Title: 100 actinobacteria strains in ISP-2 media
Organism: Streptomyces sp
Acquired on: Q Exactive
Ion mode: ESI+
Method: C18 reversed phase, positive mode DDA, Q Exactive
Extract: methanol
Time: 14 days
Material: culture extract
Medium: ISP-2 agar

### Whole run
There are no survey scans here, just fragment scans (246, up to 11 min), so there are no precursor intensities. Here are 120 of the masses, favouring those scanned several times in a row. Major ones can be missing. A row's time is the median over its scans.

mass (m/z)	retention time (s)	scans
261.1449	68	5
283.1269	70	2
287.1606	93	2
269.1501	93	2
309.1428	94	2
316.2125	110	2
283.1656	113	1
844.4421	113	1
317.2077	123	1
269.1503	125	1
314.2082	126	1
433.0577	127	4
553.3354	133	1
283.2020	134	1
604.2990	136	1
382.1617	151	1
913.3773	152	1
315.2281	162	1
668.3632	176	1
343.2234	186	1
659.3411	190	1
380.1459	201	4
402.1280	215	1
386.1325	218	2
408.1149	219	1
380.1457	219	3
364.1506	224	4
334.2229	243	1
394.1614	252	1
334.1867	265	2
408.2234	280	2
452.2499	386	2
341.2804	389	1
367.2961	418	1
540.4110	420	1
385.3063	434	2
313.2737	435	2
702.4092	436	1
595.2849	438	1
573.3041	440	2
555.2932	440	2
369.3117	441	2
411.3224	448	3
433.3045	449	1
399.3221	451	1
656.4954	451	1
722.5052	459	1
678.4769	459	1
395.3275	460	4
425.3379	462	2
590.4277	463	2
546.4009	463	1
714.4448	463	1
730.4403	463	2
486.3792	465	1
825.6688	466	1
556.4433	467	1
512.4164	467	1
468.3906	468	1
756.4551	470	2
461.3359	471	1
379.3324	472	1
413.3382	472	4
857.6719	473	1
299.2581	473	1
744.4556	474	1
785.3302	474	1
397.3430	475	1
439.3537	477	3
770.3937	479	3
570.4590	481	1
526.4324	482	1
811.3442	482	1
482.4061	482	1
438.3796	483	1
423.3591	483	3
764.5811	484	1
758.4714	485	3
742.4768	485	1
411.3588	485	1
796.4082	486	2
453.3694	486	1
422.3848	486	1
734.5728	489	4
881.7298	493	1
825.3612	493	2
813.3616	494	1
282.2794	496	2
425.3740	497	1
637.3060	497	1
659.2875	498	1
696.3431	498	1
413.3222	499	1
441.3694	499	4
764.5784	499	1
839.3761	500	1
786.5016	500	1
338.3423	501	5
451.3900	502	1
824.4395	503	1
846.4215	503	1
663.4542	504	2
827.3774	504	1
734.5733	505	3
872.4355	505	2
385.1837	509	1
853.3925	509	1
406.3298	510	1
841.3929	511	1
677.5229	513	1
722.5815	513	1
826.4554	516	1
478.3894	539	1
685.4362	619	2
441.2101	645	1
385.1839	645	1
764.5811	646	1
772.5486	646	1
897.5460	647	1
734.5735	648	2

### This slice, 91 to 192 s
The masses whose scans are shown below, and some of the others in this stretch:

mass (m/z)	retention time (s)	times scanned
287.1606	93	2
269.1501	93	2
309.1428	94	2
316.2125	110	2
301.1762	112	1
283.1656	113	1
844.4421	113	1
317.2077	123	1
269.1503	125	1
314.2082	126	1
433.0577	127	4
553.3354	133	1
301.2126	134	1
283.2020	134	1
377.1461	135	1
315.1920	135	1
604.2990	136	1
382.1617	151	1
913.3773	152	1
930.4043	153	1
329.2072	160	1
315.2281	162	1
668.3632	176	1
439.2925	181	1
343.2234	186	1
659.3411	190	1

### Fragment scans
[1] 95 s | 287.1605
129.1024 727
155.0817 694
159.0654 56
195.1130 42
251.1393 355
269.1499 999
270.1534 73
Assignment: C13H23N2O5+; most likely C13H22N2O5 as [M+H]+. No structure assigned. (p = 0.82). Class: Carboxylic acids and derivatives.
Peak formulas, by exact mass:
- 269.1499 C13H21N2O4+ (H2O lost)
- 251.1393 C13H19N2O3+ (2 H2O lost)
- 195.1130 C10H15N2O2+ (C3H8O3 lost)
- 159.0654 C7H11O4+
- 155.0817 C7H11N2O2+
- 129.1024 C6H13N2O+

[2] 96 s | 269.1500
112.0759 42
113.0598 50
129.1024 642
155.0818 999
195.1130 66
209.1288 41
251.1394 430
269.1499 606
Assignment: Elutes with scan 1, and the two masses fit one molecule, C13H22N2O5, as [M+H]+ there and [M+H-H2O]+ here. The ion is then C13H21N2O4+.
Peak formulas, by exact mass:
- 269.1499 C13H21N2O4+ (precursor)
- 251.1394 C13H19N2O3+ (H2O lost)
- 209.1288 C11H17N2O2+ (C2H4O2 lost)
- 195.1130 C10H15N2O2+ (C3H6O2 lost)
- 155.0818 C7H11N2O2+
- 129.1024 C6H13N2O+
- 113.0598 C6H9O2+
- 112.0759 C6H10NO+

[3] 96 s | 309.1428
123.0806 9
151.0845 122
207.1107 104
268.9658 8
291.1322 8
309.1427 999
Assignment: Elutes with scan 1, and the two masses fit one molecule, C13H22N2O5, as [M+H]+ there and [M+Na]+ here. That would make the ion C13H22N2NaO5+.
Peak formulas, by exact mass:
- 309.1427 C13H22N2NaO5+ (precursor)
- 291.1322 C13H20N2NaO4+ (H2O lost)
- 207.1107 C9H16N2NaO2+
- 151.0845 C6H12N2NaO+
- 123.0806 C8H11O+

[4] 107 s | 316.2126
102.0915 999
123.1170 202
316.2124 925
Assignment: C16H30NO5+; most likely C16H29NO5 as [M+H]+. No structure assigned. (p = 0.91).
Possible structures for C16H29NO5 [M+H]+ (probability):
- COC(=O)CCC(=O)OCCN1C(C)(C)CC(O)CC1(C)C, p=11%
- CC1(C)CC(OC(=O)CCCC(=O)O)CC(C)(C)N1CCO (in silico), p=3%
- COC(=O)CCC(=O)OC1CC(C)(C)N(CCO)C(C)(C)C1 (in silico), p=3%
- something else, p=83%
Peak formulas, by exact mass:
- 316.2124 C16H30NO5+ (precursor)
- 123.1170 C9H15+
- 102.0915 C5H12NO+

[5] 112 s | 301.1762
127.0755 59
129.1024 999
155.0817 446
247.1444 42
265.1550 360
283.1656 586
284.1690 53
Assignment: C14H25N2O5+; most likely C14H24N2O5 as [M+H]+. No structure assigned. (p = 0.92). Class: Carboxylic acids and derivatives.
Peak formulas, by exact mass:
- 283.1656 C14H23N2O4+ (H2O lost)
- 265.1550 C14H21N2O3+ (2 H2O lost)
- 247.1444 C14H19N2O2+ (3 H2O lost)
- 155.0817 C7H11N2O2+
- 129.1024 C6H13N2O+
- 127.0755 C7H11O2+

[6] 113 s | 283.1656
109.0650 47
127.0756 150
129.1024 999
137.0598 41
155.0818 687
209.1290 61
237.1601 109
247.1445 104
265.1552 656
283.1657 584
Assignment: Elutes with scan 5, and together they fit one molecule, C14H24N2O5, as [M+H]+ there and [M+H-H2O]+ here. So this ion is probably C14H23N2O4+.
Peak formulas, by exact mass:
- 283.1657 C14H23N2O4+ (precursor)
- 265.1552 C14H21N2O3+ (H2O lost)
- 247.1445 C14H19N2O2+ (2 H2O lost)
- 237.1601 C13H21N2O2+ (CH2O2 lost)
- 209.1290 C11H17N2O2+ (C3H6O2 lost)
- 155.0818 C7H11N2O2+
- 137.0598 C8H9O2+
- 129.1024 C6H13N2O+
- 127.0756 C7H11O2+
- 109.0650 C7H9O+

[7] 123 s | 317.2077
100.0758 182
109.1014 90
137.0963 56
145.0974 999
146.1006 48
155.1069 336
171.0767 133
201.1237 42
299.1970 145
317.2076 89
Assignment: C15H29N2O5+; most likely C15H28N2O5 as [M+H]+. No structure assigned. (p = 0.85).
Peak formulas, by exact mass:
- 317.2076 C15H29N2O5+ (precursor)
- 299.1970 C15H27N2O4+ (H2O lost)
- 201.1237 C9H17N2O3+
- 171.0767 C7H11N2O3+
- 155.1069 C9H15O2+
- 145.0974 C6H13N2O2+
- 137.0963 C9H13O+
- 109.1014 C8H13+
- 100.0758 C5H10NO+

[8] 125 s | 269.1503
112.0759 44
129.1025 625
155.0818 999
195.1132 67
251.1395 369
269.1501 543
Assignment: Tentative composition C13H21N2O4+. (p = 0.64).
Peak formulas, by exact mass:
- 269.1501 C13H21N2O4+ (precursor)
- 251.1395 C13H19N2O3+ (H2O lost)
- 195.1132 C10H15N2O2+ (C3H6O2 lost)
- 155.0818 C7H11N2O2+
- 129.1025 C6H13N2O+
- 112.0759 C6H10NO+

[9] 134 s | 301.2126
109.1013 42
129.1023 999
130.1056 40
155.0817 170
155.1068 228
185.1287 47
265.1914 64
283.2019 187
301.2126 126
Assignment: C15H29N2O4+; most likely C15H28N2O4 as [M+H]+. No structure assigned. (p = 0.90).
Peak formulas, by exact mass:
- 301.2126 C15H29N2O4+ (precursor)
- 283.2019 C15H27N2O3+ (H2O lost)
- 265.1914 C15H25N2O2+ (2 H2O lost)
- 185.1287 C9H17N2O2+
- 155.1068 C9H15O2+
- 155.0817 C7H11N2O2+
- 129.1023 C6H13N2O+
- 109.1013 C8H13+

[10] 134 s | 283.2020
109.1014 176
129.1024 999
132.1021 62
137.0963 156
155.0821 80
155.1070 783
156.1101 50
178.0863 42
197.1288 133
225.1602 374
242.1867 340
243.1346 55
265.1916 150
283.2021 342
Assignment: Comes out with scan 9, and together they fit one molecule, C15H28N2O4, as [M+H]+ there and [M+H-H2O]+ here. That would make the ion C15H27N2O3+.
Peak formulas, by exact mass:
- 283.2021 C15H27N2O3+ (precursor)
- 265.1916 C15H25N2O2+ (H2O lost)
- 225.1602 C12H21N2O2+ (C3H6O lost)
- 197.1288 C10H17N2O2+ (C5H10O lost)
- 155.1070 C9H15O2+
- 155.0821 C7H11N2O2+
- 137.0963 C9H13O+
- 132.1021 C6H14NO2+
- 129.1024 C6H13N2O+
- 109.1014 C8H13+

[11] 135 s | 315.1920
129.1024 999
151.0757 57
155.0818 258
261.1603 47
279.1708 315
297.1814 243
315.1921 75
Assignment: C15H27N2O5+; most likely C15H26N2O5 as [M+H]+. No structure assigned. (p = 0.96).
Possible structures for C15H26N2O5 [M+H]+ (probability):
- CC(C)C=CC(O)C(O)C(O)C(=O)NC1CCCCNC1=O, p=11%
- something else, p=89%
Peak formulas, by exact mass:
- 315.1921 C15H27N2O5+ (precursor)
- 297.1814 C15H25N2O4+ (H2O lost)
- 279.1708 C15H23N2O3+ (2 H2O lost)
- 261.1603 C15H21N2O2+ (3 H2O lost)
- 155.0818 C7H11N2O2+
- 151.0757 C9H11O2+
- 129.1024 C6H13N2O+

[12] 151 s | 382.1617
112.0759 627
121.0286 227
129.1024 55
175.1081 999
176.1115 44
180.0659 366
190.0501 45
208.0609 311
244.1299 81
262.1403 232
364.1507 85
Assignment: C17H24N3O7+; most likely C17H23N3O7 as [M+H]+. No structure assigned. (p = 0.97). Class: Carboxylic acids and derivatives.
Peak formulas, by exact mass:
- 364.1507 C17H22N3O6+ (H2O lost)
- 262.1403 C10H20N3O5+
- 244.1299 C10H18N3O4+
- 208.0609 C10H10NO4+
- 190.0501 C10H8NO3+
- 180.0659 C9H10NO3+
- 175.1081 C7H15N2O3+
- 129.1024 C6H13N2O+
- 121.0286 C7H5O2+
- 112.0759 C6H10NO+

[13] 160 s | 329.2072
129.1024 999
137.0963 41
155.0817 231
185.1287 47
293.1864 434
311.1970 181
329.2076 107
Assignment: C16H29N2O5+; most likely C16H28N2O5 as [M+H]+. No structure assigned. (p = 0.88). Class: Carboxylic acids and derivatives.
Peak formulas, by exact mass:
- 329.2076 C16H29N2O5+ (precursor)
- 311.1970 C16H27N2O4+ (H2O lost)
- 293.1864 C16H25N2O3+ (2 H2O lost)
- 185.1287 C9H17N2O2+
- 155.0817 C7H11N2O2+
- 137.0963 C9H13O+
- 129.1024 C6H13N2O+

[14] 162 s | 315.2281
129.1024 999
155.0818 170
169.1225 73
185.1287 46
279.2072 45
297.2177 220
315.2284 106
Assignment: C16H31N2O4+; most likely C16H30N2O4 as [M+H]+. No structure assigned. (p = 0.83).
Peak formulas, by exact mass:
- 315.2284 C16H31N2O4+ (precursor)
- 297.2177 C16H29N2O3+ (H2O lost)
- 279.2072 C16H27N2O2+ (2 H2O lost)
- 185.1287 C9H17N2O2+
- 169.1225 C10H17O2+
- 155.0818 C7H11N2O2+
- 129.1024 C6H13N2O+

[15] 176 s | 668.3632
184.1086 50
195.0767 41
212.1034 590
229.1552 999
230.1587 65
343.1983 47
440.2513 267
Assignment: C30H50N7O10+; most likely C30H49N7O10 as [M+H]+. No structure assigned. (p = 0.99). Class: Peptidomimetics.
Peak formulas, by exact mass:
- 343.1983 C15H27N4O5+
- 229.1552 C11H21N2O3+
- 212.1034 C9H14N3O3+
- 195.0767 C9H11N2O3+
- 184.1086 C8H14N3O2+

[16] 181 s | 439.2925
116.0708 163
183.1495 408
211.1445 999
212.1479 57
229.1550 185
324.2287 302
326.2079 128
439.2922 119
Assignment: C22H39N4O5+; most likely C22H38N4O5 as [M+H]+. No structure assigned. (p = 0.97).
Possible structures for C22H38N4O5 [M+H]+ (probability):
- CC(C)CC(N)C(=O)N1CCCC1C(=O)NC(CC(C)C)C(=O)N1CCCC1C(=O)O (in silico), p=7%
- CCC(C)C(N)C(=O)N1CCCC1C(=O)NC(CC(C)C)C(=O)N1CCCC1C(=O)O (in silico), p=4%
- CCC(C)C(NC(=O)C1CCCN1C(=O)C(N)CC(C)C)C(=O)N1CCCC1C(=O)O (in silico), p=3%
- something else, p=86%
Peak formulas, by exact mass:
- 439.2922 C22H39N4O5+ (precursor)
- 326.2079 C16H28N3O4+
- 324.2287 C17H30N3O3+
- 229.1550 C11H21N2O3+
- 211.1445 C11H19N2O2+
- 183.1495 C10H19N2O+
- 116.0708 C5H10NO2+

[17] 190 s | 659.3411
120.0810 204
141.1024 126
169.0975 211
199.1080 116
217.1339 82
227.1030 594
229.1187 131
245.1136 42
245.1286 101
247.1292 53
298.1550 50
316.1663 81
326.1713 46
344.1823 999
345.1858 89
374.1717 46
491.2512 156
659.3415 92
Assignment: C32H47N6O9+; most likely C32H46N6O9 as [M+H]+. No structure assigned. (p = 0.99).
Possible structures for C32H46N6O9 [M+H]+ (probability):
- CC(N)C(=O)N1CCCC1C(=O)NC(Cc1ccccc1)C(=O)N1CCCC1C(=O)NC(CCC(=O)O)C(=O)NC(C(=O)O)C(C)C (in silico), p=23%
- something else, p=77%
Peak formulas, by exact mass:
- 659.3415 C32H47N6O9+ (precursor)
- 491.2512 C24H35N4O7+
- 374.1717 C19H24N3O5+
- 344.1823 C15H26N3O6+
- 326.1713 C15H24N3O5+
- 316.1663 C17H22N3O3+
- 298.1550 C17H20N3O2+
- 245.1286 C14H17N2O2+
- 217.1339 C13H17N2O+
- 199.1080 C9H15N2O3+
- 169.0975 C8H13N2O2+
- 141.1024 C7H13N2O+
- 120.0810 C8H10N+

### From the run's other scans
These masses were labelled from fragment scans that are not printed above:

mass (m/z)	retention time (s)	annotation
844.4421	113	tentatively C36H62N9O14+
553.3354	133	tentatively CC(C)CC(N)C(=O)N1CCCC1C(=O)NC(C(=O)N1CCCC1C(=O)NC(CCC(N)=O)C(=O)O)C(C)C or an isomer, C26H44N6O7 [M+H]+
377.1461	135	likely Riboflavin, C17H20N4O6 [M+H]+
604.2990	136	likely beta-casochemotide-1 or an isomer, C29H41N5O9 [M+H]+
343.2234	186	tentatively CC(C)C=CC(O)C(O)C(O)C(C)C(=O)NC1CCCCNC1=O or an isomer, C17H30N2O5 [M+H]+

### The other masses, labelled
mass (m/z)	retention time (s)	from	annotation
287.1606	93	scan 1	probably C13H22N2O5 [M+H]+
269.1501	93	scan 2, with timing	probably [M+H-H2O]+ of the molecule that gives 287.1606 (C13H22N2O5)
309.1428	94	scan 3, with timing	probably [M+Na]+ of the molecule that gives 287.1606 (C13H22N2O5)
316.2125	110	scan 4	probably C16H29NO5 [M+H]+
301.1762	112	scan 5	probably C14H24N2O5 [M+H]+
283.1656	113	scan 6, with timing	probably [M+H-H2O]+ of the molecule that gives 301.1762 (C14H24N2O5)
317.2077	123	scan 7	probably C15H28N2O5 [M+H]+
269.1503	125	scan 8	tentatively C13H21N2O4+
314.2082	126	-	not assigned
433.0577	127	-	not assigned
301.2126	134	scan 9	probably C15H28N2O4 [M+H]+
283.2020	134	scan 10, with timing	probably [M+H-H2O]+ of the molecule that gives 301.2126 (C15H28N2O4)
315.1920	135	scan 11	probably C15H26N2O5 [M+H]+
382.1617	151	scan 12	probably C17H23N3O7 [M+H]+
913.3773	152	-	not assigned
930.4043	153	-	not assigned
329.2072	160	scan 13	probably C16H28N2O5 [M+H]+
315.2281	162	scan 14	probably C16H30N2O4 [M+H]+
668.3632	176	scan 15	probably C30H49N7O10 [M+H]+
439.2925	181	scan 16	probably C22H38N4O5 [M+H]+
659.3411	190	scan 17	probably C32H46N6O9 [M+H]+

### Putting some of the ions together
- At 93 s, 3 masses probably come from one molecule, C13H22N2O5: 287.1606 [M+H]+, 309.1428 [M+Na]+ and 269.1501 [M+H-H2O]+.
- At 112 s, 2 masses probably come from one molecule, C14H24N2O5: 301.1762 [M+H]+ and 283.1656 [M+H-H2O]+.
- At 134 s, 2 masses probably come from one molecule, C15H28N2O4: 301.2126 [M+H]+ and 283.2020 [M+H-H2O]+.